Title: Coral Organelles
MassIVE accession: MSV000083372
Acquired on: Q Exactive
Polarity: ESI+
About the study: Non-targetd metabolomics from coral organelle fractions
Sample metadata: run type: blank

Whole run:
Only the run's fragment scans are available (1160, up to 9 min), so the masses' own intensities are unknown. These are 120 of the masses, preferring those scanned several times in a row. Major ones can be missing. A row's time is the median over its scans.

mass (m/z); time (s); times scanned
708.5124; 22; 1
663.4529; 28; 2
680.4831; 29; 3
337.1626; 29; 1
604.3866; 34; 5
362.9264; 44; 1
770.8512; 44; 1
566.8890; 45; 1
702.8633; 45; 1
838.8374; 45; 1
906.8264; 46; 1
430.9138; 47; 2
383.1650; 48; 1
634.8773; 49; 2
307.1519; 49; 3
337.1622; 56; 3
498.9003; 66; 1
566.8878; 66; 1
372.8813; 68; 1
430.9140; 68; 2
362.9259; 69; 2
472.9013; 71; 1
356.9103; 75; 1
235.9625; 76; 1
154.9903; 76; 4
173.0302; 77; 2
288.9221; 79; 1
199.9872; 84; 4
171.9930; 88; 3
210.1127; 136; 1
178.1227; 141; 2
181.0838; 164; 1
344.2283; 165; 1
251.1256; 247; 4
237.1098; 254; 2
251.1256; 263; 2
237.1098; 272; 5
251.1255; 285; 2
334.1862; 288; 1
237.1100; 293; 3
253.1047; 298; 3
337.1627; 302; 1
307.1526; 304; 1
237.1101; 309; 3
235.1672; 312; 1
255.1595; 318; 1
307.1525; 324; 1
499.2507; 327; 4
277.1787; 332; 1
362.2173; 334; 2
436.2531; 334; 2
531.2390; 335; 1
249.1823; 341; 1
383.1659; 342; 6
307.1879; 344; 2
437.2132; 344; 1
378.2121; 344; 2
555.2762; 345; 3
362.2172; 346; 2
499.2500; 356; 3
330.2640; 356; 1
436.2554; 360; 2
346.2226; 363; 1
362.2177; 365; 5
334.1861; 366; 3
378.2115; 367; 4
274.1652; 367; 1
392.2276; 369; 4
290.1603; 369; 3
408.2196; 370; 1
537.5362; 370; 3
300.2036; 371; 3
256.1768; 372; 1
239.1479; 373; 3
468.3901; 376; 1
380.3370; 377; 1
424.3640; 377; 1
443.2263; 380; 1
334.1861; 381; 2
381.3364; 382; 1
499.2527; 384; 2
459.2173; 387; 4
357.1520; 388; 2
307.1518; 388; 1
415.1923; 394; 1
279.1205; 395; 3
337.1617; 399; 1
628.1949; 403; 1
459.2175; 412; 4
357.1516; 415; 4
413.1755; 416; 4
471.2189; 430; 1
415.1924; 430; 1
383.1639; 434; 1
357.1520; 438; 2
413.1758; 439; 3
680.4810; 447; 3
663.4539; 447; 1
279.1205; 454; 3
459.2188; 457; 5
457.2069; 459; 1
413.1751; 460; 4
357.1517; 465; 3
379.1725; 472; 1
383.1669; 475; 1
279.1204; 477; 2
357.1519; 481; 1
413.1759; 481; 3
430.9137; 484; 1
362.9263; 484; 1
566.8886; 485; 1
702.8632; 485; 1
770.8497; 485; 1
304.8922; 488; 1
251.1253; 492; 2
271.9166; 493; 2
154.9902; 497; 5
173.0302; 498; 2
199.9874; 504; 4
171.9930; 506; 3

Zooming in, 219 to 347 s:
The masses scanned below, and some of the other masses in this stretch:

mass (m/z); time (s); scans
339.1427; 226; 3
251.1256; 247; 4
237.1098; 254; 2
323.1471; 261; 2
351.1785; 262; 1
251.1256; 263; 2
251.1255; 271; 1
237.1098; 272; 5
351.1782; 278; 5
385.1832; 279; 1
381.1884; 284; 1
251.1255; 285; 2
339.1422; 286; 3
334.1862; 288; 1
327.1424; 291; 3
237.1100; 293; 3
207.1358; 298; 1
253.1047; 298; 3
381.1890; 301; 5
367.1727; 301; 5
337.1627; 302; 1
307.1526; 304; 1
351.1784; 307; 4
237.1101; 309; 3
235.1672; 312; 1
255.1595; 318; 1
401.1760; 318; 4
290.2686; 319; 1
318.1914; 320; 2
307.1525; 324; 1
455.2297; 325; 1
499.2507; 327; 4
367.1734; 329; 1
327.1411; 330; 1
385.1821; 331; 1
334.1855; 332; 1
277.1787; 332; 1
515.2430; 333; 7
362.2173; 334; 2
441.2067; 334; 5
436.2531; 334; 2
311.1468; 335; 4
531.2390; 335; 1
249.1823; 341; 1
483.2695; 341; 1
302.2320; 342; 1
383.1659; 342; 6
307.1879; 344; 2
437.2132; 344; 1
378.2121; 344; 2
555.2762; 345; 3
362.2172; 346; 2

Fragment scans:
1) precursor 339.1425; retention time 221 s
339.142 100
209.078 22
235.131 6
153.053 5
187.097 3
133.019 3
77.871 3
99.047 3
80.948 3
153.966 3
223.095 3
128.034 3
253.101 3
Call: Likely formula C15H24O7 ([M+Na]+, ion C15H24NaO7+). Confidence 0.89.
Annotated peaks:
  m/z 153.053 C6H10NaO3+ (C9H14O4 lost)
  m/z 187.097 C9H15O4+ (C6H9NaO3 lost)
  m/z 223.095 C10H16NaO4+ (C5H8O3 lost)
  m/z 235.131 C12H20NaO3+ (C3H4O4 lost)
  m/z 339.142 C15H24NaO7+ precursor

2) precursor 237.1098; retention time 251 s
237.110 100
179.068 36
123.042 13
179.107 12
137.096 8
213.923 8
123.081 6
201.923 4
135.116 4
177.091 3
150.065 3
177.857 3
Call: Likely formula C11H18O4 ([M+Na]+, ion C11H18NaO4+). Confidence 0.78.
Annotated peaks:
  m/z 137.096 C9H13O+ (C2H5NaO3 lost)
  m/z 177.091 C11H13O2+
  m/z 179.107 C11H15O2+

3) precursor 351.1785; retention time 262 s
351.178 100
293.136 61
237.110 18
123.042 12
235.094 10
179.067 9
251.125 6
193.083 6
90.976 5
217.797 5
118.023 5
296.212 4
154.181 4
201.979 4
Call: Likely formula C17H28O6 ([M+Na]+, ion C17H28NaO6+). Confidence 0.91.
Ranked candidates for C17H28O6 [M+Na]+:
  CC(=O)OC1C2OC(C)(C)OC2CCC12OC(C)(C)OC2(C)C, p=12%
  CC(C)C=CC1(O)C(C2COC(C)(C)O2)OC2OC(C)(C)OC21, p=5%
  other, p=83%
Annotated peaks:
  m/z 235.094 C11H16NaO4+ (C6H12O2 lost)
  m/z 251.125 C12H20NaO4+ (C5H8O2 lost)
  m/z 293.136 C14H22NaO5+ (C3H6O lost)
  m/z 351.178 C17H28NaO6+ precursor

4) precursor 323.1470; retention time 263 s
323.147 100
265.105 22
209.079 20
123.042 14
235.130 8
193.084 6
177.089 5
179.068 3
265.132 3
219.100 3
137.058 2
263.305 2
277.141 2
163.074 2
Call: Likely formula C15H24O6 ([M+Na]+, ion C15H24NaO6+). Confidence 0.94.
Annotated peaks:
  m/z 163.074 C8H12NaO2+ (C7H12O4 lost)
  m/z 177.089 C9H14NaO2+ (C6H10O4 lost)
  m/z 219.100 C11H16NaO3+ (C4H8O3 lost)
  m/z 235.130 C12H20NaO3+ (C3H4O3 lost)
  m/z 265.105 C12H18NaO5+ (C3H6O lost)
  m/z 277.141 C14H22NaO4+ (CH2O2 lost)
  m/z 323.147 C15H24NaO6+ precursor

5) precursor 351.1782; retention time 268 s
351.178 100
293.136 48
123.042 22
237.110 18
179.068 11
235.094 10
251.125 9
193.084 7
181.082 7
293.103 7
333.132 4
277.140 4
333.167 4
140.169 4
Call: Likely formula C17H28O6 ([M+Na]+, ion C17H28NaO6+). Confidence 0.83.
Annotated peaks:
  m/z 235.094 C11H16NaO4+ (C6H12O2 lost)
  m/z 251.125 C12H20NaO4+ (C5H8O2 lost)
  m/z 277.140 C14H22NaO4+ (C3H6O2 lost)
  m/z 293.136 C14H22NaO5+ (C3H6O lost)
  m/z 333.167 C17H26NaO5+ (H2O lost)
  m/z 351.178 C17H28NaO6+ precursor

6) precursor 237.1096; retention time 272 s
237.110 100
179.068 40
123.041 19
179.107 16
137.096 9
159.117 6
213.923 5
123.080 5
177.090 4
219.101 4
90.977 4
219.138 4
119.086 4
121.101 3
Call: Likely formula C11H18O4 ([M+Na]+, ion C11H18NaO4+). Confidence 0.79.
Annotated peaks:
  m/z 119.086 C9H11+
  m/z 121.101 C9H13+ (C2H5NaO4 lost)
  m/z 137.096 C9H13O+ (C2H5NaO3 lost)
  m/z 177.090 C11H13O2+
  m/z 179.107 C11H15O2+

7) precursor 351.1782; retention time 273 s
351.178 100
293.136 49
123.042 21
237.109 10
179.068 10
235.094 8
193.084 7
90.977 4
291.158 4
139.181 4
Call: Likely formula C17H28O6 ([M+Na]+, ion C17H28NaO6+). Confidence 0.94.
Ranked candidates for C17H28O6 [M+Na]+:
  CC(=O)OC1C2OC(C)(C)OC2CCC12OC(C)(C)OC2(C)C, p=12%
  CC(C)C=CC1(O)C(C2COC(C)(C)O2)OC2OC(C)(C)OC21, p=5%
  other, p=83%
Annotated peaks:
  m/z 235.094 C11H16NaO4+ (C6H12O2 lost)
  m/z 291.158 C15H24NaO4+ (C2H4O2 lost)
  m/z 293.136 C14H22NaO5+ (C3H6O lost)
  m/z 351.178 C17H28NaO6+ precursor

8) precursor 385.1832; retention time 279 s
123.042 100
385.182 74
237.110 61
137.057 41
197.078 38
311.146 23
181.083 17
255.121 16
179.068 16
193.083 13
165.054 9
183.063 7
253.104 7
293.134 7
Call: Best ion formula, uncertain: C17H30NaO8+. Confidence 0.62.
Annotated peaks:
  m/z 183.063 C7H12NaO4+
  m/z 197.078 C8H14NaO4+ (C9H16O4 lost)
  m/z 253.104 C11H18NaO5+ (C6H12O3 lost)
  m/z 255.121 C11H20NaO5+ (C6H10O3 lost)
  m/z 311.146 C14H24NaO6+ (C3H6O2 lost)
  m/z 385.182 C17H30NaO8+ precursor

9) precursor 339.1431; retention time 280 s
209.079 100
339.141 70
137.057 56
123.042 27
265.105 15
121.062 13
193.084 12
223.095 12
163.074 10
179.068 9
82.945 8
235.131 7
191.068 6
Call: Likely formula C15H24O7 ([M+Na]+, ion C15H24NaO7+). Confidence 0.91.
Annotated peaks:
  m/z 163.074 C8H12NaO2+ (C7H12O5 lost)
  m/z 191.068 C9H12NaO3+ (C6H12O4 lost)
  m/z 223.095 C10H16NaO4+ (C5H8O3 lost)
  m/z 235.131 C12H20NaO3+ (C3H4O4 lost)
  m/z 265.105 C12H18NaO5+ (C3H6O2 lost)
  m/z 339.141 C15H24NaO7+ precursor

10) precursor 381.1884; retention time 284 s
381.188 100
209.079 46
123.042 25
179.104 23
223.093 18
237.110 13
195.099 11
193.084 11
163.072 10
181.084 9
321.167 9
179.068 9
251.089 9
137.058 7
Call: Likely formula C18H30O7 ([M+Na]+, ion C18H30NaO7+). Confidence 0.96.
Annotated peaks:
  m/z 163.072 C8H12NaO2+
  m/z 179.104 C9H16NaO2+
  m/z 223.093 C10H16NaO4+ (C8H14O3 lost)
  m/z 251.089 C11H16NaO5+ (C7H14O2 lost)
  m/z 321.167 C16H26NaO5+ (C2H4O2 lost)
  m/z 381.188 C18H30NaO7+ precursor

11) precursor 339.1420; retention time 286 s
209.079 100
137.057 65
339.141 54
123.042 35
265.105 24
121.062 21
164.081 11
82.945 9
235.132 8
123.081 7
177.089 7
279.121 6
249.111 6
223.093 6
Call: Likely formula C15H24O7 ([M+Na]+, ion C15H24NaO7+). Confidence 0.92.
Annotated peaks:
  m/z 177.089 C9H14NaO2+ (C6H10O5 lost)
  m/z 235.132 C12H20NaO3+ (C3H4O4 lost)
  m/z 249.111 C12H18NaO4+ (C3H6O3 lost)
  m/z 265.105 C12H18NaO5+ (C3H6O2 lost)
  m/z 279.121 C13H20NaO5+ (C2H4O2 lost)
  m/z 339.141 C15H24NaO7+ precursor

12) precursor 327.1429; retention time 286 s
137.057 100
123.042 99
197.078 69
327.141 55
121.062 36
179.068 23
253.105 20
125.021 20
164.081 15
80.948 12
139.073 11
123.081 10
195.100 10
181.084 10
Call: Likely formula C14H24O7 ([M+Na]+, ion C14H24NaO7+). Confidence 0.87.
Annotated peaks:
  m/z 125.021 C4H6NaO3+
  m/z 139.073 C6H12NaO2+ (C8H12O5 lost)
  m/z 197.078 C8H14NaO4+ (C6H10O3 lost)
  m/z 253.105 C11H18NaO5+ (C3H6O2 lost)
  m/z 327.141 C14H24NaO7+ precursor

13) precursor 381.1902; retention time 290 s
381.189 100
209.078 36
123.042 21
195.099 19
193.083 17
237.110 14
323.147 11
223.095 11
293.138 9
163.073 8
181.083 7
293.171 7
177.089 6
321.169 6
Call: Likely formula C18H30O7 ([M+Na]+, ion C18H30NaO7+). Confidence 0.95.
Annotated peaks:
  m/z 163.073 C8H12NaO2+
  m/z 177.089 C9H14NaO2+
  m/z 223.095 C10H16NaO4+ (C8H14O3 lost)
  m/z 293.138 C16H21O5+
  m/z 321.169 C18H25O5+
  m/z 323.147 C15H24NaO6+ (C3H6O lost)
  m/z 381.189 C18H30NaO7+ precursor

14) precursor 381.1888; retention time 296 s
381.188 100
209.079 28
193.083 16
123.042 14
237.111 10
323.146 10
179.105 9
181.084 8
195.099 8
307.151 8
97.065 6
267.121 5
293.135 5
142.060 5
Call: Likely formula C18H30O7 ([M+Na]+, ion C18H30NaO7+). Confidence 0.91.
Annotated peaks:
  m/z 97.065 C6H9O+
  m/z 179.105 C9H16NaO2+
  m/z 267.121 C12H20NaO5+ (C6H10O2 lost)
  m/z 307.151 C15H24NaO5+ (C3H6O2 lost)
  m/z 323.146 C15H24NaO6+ (C3H6O lost)
  m/z 381.188 C18H30NaO7+ precursor

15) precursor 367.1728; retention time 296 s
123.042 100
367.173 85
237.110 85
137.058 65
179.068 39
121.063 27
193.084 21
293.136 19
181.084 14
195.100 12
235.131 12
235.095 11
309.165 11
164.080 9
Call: Likely formula C17H28O7 ([M+Na]+, ion C17H28NaO7+). Confidence 0.83.
Annotated peaks:
  m/z 235.095 C11H16NaO4+ (C6H12O3 lost)
  m/z 235.131 C12H20NaO3+ (C5H8O4 lost)
  m/z 293.136 C14H22NaO5+ (C3H6O2 lost)
  m/z 367.173 C17H28NaO7+ precursor

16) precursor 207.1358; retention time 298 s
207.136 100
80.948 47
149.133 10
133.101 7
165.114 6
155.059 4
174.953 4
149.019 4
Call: Small ions: 165.114 C8H13N4+, 133.101 C10H13+.

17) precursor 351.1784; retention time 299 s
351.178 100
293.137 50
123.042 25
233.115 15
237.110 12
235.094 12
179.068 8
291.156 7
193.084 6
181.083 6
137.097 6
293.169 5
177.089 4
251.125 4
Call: Likely formula C17H28O6 ([M+Na]+, ion C17H28NaO6+). Confidence 0.85.
Annotated peaks:
  m/z 137.097 C9H13O+
  m/z 177.089 C9H14NaO2+ (C8H14O4 lost)
  m/z 233.115 C12H18NaO3+ (C5H10O3 lost)
  m/z 235.094 C11H16NaO4+ (C6H12O2 lost)
  m/z 251.125 C12H20NaO4+ (C5H8O2 lost)
  m/z 291.156 C15H24NaO4+ (C2H4O2 lost)
  m/z 293.137 C14H22NaO5+ (C3H6O lost)
  m/z 351.178 C17H28NaO6+ precursor

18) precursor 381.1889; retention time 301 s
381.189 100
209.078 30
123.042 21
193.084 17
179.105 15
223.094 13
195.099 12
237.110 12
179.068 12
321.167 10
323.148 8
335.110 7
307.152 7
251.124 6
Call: Likely formula C18H30O7 ([M+Na]+, ion C18H30NaO7+). Confidence 0.91.
Annotated peaks:
  m/z 179.105 C9H16NaO2+
  m/z 223.094 C10H16NaO4+ (C8H14O3 lost)
  m/z 307.152 C15H24NaO5+ (C3H6O2 lost)
  m/z 321.167 C16H26NaO5+ (C2H4O2 lost)
  m/z 381.189 C18H30NaO7+ precursor

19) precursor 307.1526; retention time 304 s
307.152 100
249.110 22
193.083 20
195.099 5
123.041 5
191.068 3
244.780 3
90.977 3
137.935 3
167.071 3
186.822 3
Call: Best ion formula, uncertain: C15H24NaO5+. Confidence 0.88.
Annotated peaks:
  m/z 167.071 C9H11O3+ (C6H13NaO2 lost)
  m/z 191.068 C9H12NaO3+ (C6H12O2 lost)
  m/z 249.110 C12H18NaO4+ (C3H6O lost)
  m/z 307.152 C15H24NaO5+ precursor

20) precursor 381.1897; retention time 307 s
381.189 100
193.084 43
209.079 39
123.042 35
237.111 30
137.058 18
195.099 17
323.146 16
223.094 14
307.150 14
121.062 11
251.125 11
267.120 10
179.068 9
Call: Likely formula C18H30O7 ([M+Na]+, ion C18H30NaO7+). Confidence 0.94.
Annotated peaks:
  m/z 223.094 C10H16NaO4+ (C8H14O3 lost)
  m/z 251.125 C12H20NaO4+ (C6H10O3 lost)
  m/z 267.120 C12H20NaO5+ (C6H10O2 lost)
  m/z 323.146 C15H24NaO6+ (C3H6O lost)
  m/z 381.189 C18H30NaO7+ precursor

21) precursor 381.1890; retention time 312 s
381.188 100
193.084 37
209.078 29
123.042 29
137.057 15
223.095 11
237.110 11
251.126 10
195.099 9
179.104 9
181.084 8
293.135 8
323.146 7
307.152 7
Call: Likely formula C18H30O7 ([M+Na]+, ion C18H30NaO7+). Confidence 0.95.
Annotated peaks:
  m/z 179.104 C9H16NaO2+
  m/z 223.095 C10H16NaO4+ (C8H14O3 lost)
  m/z 251.126 C12H20NaO4+ (C6H10O3 lost)
  m/z 293.135 C14H22NaO5+ (C4H8O2 lost)
  m/z 307.152 C15H24NaO5+ (C3H6O2 lost)
  m/z 323.146 C15H24NaO6+ (C3H6O lost)
  m/z 381.188 C18H30NaO7+ precursor

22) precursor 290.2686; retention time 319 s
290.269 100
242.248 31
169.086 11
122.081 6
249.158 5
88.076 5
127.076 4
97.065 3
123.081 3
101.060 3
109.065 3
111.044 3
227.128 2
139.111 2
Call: Small ions: 122.081 C4H12NO3+, 88.076 C4H10NO+.

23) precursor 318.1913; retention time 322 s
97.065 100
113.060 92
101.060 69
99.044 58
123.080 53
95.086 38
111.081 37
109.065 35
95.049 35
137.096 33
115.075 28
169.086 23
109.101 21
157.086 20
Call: Composition C15H28NO6+; not identified further. Confidence 0.97.
Annotated peaks:
  m/z 95.049 C6H7O+
  m/z 95.086 C7H11+
  m/z 97.065 C6H9O+
  m/z 99.044 C5H7O2+
  m/z 101.060 C5H9O2+
  m/z 109.065 C7H9O+
  m/z 109.101 C8H13+
  m/z 111.081 C7H11O+
  m/z 113.060 C6H9O2+
  m/z 115.075 C6H11O2+
  m/z 137.096 C9H13O+ (C6H15NO5 lost)
  m/z 157.086 C8H13O3+ (C7H15NO3 lost)
  m/z 169.086 C9H13O3+ (C6H15NO3 lost)

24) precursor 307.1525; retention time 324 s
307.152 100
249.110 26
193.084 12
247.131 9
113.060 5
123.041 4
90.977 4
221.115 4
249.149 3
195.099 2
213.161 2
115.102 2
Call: Best ion formula, uncertain: C15H24NaO5+. Confidence 0.88.
Annotated peaks:
  m/z 113.060 C6H9O2+ (C9H15NaO3 lost)
  m/z 221.115 C11H18NaO3+ (C4H6O2 lost)
  m/z 247.131 C13H20NaO3+ (C2H4O2 lost)
  m/z 249.110 C12H18NaO4+ (C3H6O lost)
  m/z 249.149 C15H21O3+
  m/z 307.152 C15H24NaO5+ precursor

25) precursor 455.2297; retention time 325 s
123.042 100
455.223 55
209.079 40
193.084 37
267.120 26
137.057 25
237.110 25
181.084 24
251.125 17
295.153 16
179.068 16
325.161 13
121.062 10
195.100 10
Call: No annotation.

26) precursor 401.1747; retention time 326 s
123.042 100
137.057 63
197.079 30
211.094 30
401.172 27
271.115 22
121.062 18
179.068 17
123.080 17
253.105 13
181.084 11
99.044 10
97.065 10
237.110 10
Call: Small ions: 99.044 C5H7O2+, 97.065 C6H9O+.

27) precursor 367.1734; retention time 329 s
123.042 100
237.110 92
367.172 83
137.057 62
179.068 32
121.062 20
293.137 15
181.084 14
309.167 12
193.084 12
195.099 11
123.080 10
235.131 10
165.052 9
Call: Likely formula C17H28O7 ([M+Na]+, ion C17H28NaO7+). Confidence 0.84.
Annotated peaks:
  m/z 165.052 C7H10NaO3+
  m/z 235.131 C12H20NaO3+ (C5H8O4 lost)
  m/z 293.137 C14H22NaO5+ (C3H6O2 lost)
  m/z 309.167 C15H26NaO5+ (C2H2O2 lost)
  m/z 367.172 C17H28NaO7+ precursor

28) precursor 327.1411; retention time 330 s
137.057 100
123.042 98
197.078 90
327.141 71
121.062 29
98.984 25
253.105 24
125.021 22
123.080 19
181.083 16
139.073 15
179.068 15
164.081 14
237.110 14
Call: Likely formula C14H24O7 ([M+Na]+, ion C14H24NaO7+). Confidence 0.74.
Annotated peaks:
  m/z 125.021 C4H6NaO3+
  m/z 139.073 C6H12NaO2+ (C8H12O5 lost)
  m/z 197.078 C8H14NaO4+ (C6H10O3 lost)
  m/z 253.105 C11H18NaO5+ (C3H6O2 lost)
  m/z 327.141 C14H24NaO7+ precursor

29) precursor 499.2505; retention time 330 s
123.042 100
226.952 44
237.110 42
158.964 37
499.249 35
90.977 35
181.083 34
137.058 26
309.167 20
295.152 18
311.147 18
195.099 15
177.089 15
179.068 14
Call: Best ion formula, uncertain: C23H40NaO10+. Confidence 0.75.
Annotated peaks:
  m/z 177.089 C9H14NaO2+
  m/z 295.152 C14H24NaO5+
  m/z 309.167 C15H26NaO5+ (C8H14O5 lost)
  m/z 311.147 C14H24NaO6+ (C9H16O4 lost)
  m/z 499.249 C23H40NaO10+ precursor

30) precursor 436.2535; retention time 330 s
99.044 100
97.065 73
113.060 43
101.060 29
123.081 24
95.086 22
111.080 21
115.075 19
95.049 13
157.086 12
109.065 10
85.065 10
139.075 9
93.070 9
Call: Likely formula C20H34O9 ([M+NH4]+, ion C20H38NO9+). Confidence 0.85.
Annotated peaks:
  m/z 85.065 C5H9O+
  m/z 93.070 C7H9+
  m/z 95.049 C6H7O+
  m/z 95.086 C7H11+
  m/z 97.065 C6H9O+
  m/z 99.044 C5H7O2+
  m/z 101.060 C5H9O2+
  m/z 109.065 C7H9O+
  m/z 111.080 C7H11O+
  m/z 113.060 C6H9O2+
  m/z 115.075 C6H11O2+
  m/z 139.075 C8H11O2+
  m/z 157.086 C8H13O3+

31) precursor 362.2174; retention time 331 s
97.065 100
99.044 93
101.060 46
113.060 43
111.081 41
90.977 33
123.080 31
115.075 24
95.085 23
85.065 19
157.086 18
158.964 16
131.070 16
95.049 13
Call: Likely formula C17H28O7 ([M+NH4]+, ion C17H32NO7+). Confidence 0.77.
Annotated peaks:
  m/z 85.065 C5H9O+
  m/z 95.049 C6H7O+
  m/z 95.085 C7H11+
  m/z 97.065 C6H9O+
  m/z 99.044 C5H7O2+
  m/z 101.060 C5H9O2+
  m/z 111.081 C7H11O+
  m/z 113.060 C6H9O2+
  m/z 115.075 C6H11O2+
  m/z 131.070 C6H11O3+
  m/z 157.086 C8H13O3+

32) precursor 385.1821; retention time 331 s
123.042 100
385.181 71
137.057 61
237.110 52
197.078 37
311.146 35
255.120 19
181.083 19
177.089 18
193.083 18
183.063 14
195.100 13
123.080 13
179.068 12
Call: Formula candidates: C17H30NaO8+, score 0.12.

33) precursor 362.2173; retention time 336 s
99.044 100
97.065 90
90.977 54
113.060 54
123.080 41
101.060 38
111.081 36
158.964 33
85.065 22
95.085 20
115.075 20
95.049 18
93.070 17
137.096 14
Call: Likely formula C17H28O7 ([M+NH4]+, ion C17H32NO7+). Confidence 0.93.
Annotated peaks:
  m/z 85.065 C5H9O+
  m/z 93.070 C7H9+
  m/z 95.049 C6H7O+
  m/z 95.085 C7H11+
  m/z 97.065 C6H9O+
  m/z 99.044 C5H7O2+
  m/z 101.060 C5H9O2+
  m/z 111.081 C7H11O+
  m/z 113.060 C6H9O2+
  m/z 115.075 C6H11O2+
  m/z 137.096 C9H13O+

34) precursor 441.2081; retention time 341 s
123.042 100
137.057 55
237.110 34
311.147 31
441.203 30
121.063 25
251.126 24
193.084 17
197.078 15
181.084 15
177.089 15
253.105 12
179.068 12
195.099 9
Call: Best ion formula, uncertain: C20H34NaO9+. This ion alone may not settle the call. Confidence 0.64.
Annotated peaks:
  m/z 177.089 C9H14NaO2+
  m/z 197.078 C8H14NaO4+
  m/z 251.126 C12H20NaO4+ (C8H14O5 lost)
  m/z 253.105 C11H18NaO5+ (C9H16O4 lost)
  m/z 311.147 C14H24NaO6+ (C6H10O3 lost)

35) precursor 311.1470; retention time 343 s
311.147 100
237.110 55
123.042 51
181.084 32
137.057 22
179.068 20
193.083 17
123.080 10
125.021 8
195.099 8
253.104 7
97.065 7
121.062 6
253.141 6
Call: Likely formula C14H24O6 ([M+Na]+, ion C14H24NaO6+). Confidence 0.87.
Annotated peaks:
  m/z 97.065 C6H9O+
  m/z 125.021 C4H6NaO3+ (C10H18O3 lost)
  m/z 253.104 C11H18NaO5+ (C3H6O lost)
  m/z 253.141 C12H22NaO4+ (C2H2O2 lost)
  m/z 311.147 C14H24NaO6+ precursor

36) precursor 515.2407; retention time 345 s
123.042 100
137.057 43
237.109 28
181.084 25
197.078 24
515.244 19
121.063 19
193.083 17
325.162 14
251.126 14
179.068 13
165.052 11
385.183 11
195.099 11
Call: Formula candidates: C30H36NaO6+, score 0.16.

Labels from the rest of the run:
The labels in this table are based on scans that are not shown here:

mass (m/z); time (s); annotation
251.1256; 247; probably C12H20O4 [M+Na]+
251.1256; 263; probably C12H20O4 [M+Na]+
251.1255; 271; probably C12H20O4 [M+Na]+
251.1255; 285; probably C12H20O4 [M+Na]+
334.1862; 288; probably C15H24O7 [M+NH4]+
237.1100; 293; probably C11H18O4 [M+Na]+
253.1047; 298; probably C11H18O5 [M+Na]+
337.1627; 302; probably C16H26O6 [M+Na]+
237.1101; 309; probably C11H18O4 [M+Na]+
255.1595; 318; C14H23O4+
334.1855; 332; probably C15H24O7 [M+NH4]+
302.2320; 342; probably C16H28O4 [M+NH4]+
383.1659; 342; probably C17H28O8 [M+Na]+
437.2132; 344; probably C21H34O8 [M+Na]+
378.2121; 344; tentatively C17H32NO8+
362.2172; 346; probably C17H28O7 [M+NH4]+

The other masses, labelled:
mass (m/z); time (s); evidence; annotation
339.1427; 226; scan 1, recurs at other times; probably C15H24O7 [M+Na]+ (perhaps background, or a peak's tail)
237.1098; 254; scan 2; probably C11H18O4 [M+Na]+
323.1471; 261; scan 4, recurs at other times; probably C15H24O6 [M+Na]+ (perhaps background, or a peak's tail)
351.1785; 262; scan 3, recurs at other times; probably C17H28O6 [M+Na]+ (perhaps background, or a peak's tail)
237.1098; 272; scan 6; probably C11H18O4 [M+Na]+
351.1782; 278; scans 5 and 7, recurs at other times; probably C17H28O6 [M+Na]+ (perhaps background, or a peak's tail)
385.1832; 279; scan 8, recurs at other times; tentatively C17H30NaO8+ (perhaps background, or a peak's tail)
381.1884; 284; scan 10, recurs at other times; probably C18H30O7 [M+Na]+ (perhaps background, or a peak's tail)
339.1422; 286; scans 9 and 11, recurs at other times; probably C15H24O7 [M+Na]+ (perhaps background, or a peak's tail)
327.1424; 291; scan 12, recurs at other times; probably C14H24O7 [M+Na]+ (perhaps background, or a peak's tail)
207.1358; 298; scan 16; unknown
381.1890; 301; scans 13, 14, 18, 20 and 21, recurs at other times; probably C18H30O7 [M+Na]+ (perhaps background, or a peak's tail)
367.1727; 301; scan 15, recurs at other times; probably C17H28O7 [M+Na]+ (perhaps background, or a peak's tail)
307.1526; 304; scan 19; tentatively C15H24NaO5+
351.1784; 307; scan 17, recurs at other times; probably C17H28O6 [M+Na]+ (perhaps background, or a peak's tail)
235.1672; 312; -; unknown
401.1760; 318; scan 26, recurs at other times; unknown (perhaps background, or a peak's tail)
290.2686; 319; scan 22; unknown
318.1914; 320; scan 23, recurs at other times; C15H28NO6+ (perhaps background, or a peak's tail)
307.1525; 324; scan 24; tentatively C15H24NaO5+
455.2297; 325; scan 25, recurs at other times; unknown (perhaps background, or a peak's tail)
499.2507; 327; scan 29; tentatively C23H40NaO10+
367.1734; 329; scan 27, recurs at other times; probably C17H28O7 [M+Na]+ (perhaps background, or a peak's tail)
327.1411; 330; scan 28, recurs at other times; probably C14H24O7 [M+Na]+ (perhaps background, or a peak's tail)
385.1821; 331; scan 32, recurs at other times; unknown (perhaps background, or a peak's tail)
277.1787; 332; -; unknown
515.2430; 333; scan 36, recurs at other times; unknown (perhaps background, or a peak's tail)
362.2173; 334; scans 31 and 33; probably C17H28O7 [M+NH4]+
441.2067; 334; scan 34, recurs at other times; tentatively C20H34NaO9+ (perhaps background, or a peak's tail)
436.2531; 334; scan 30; probably C20H34O9 [M+NH4]+
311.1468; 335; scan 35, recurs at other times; probably C14H24O6 [M+Na]+ (perhaps background, or a peak's tail)
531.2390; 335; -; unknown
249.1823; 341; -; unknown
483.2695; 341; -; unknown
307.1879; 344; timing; probably [M+Na]+ of the molecule that gives 302.2320 (C16H28O4)
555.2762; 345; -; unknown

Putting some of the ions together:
- At 342 s, 2 masses probably come from one molecule, C16H28O4: 302.2320 [M+NH4]+ and 307.1879 [M+Na]+.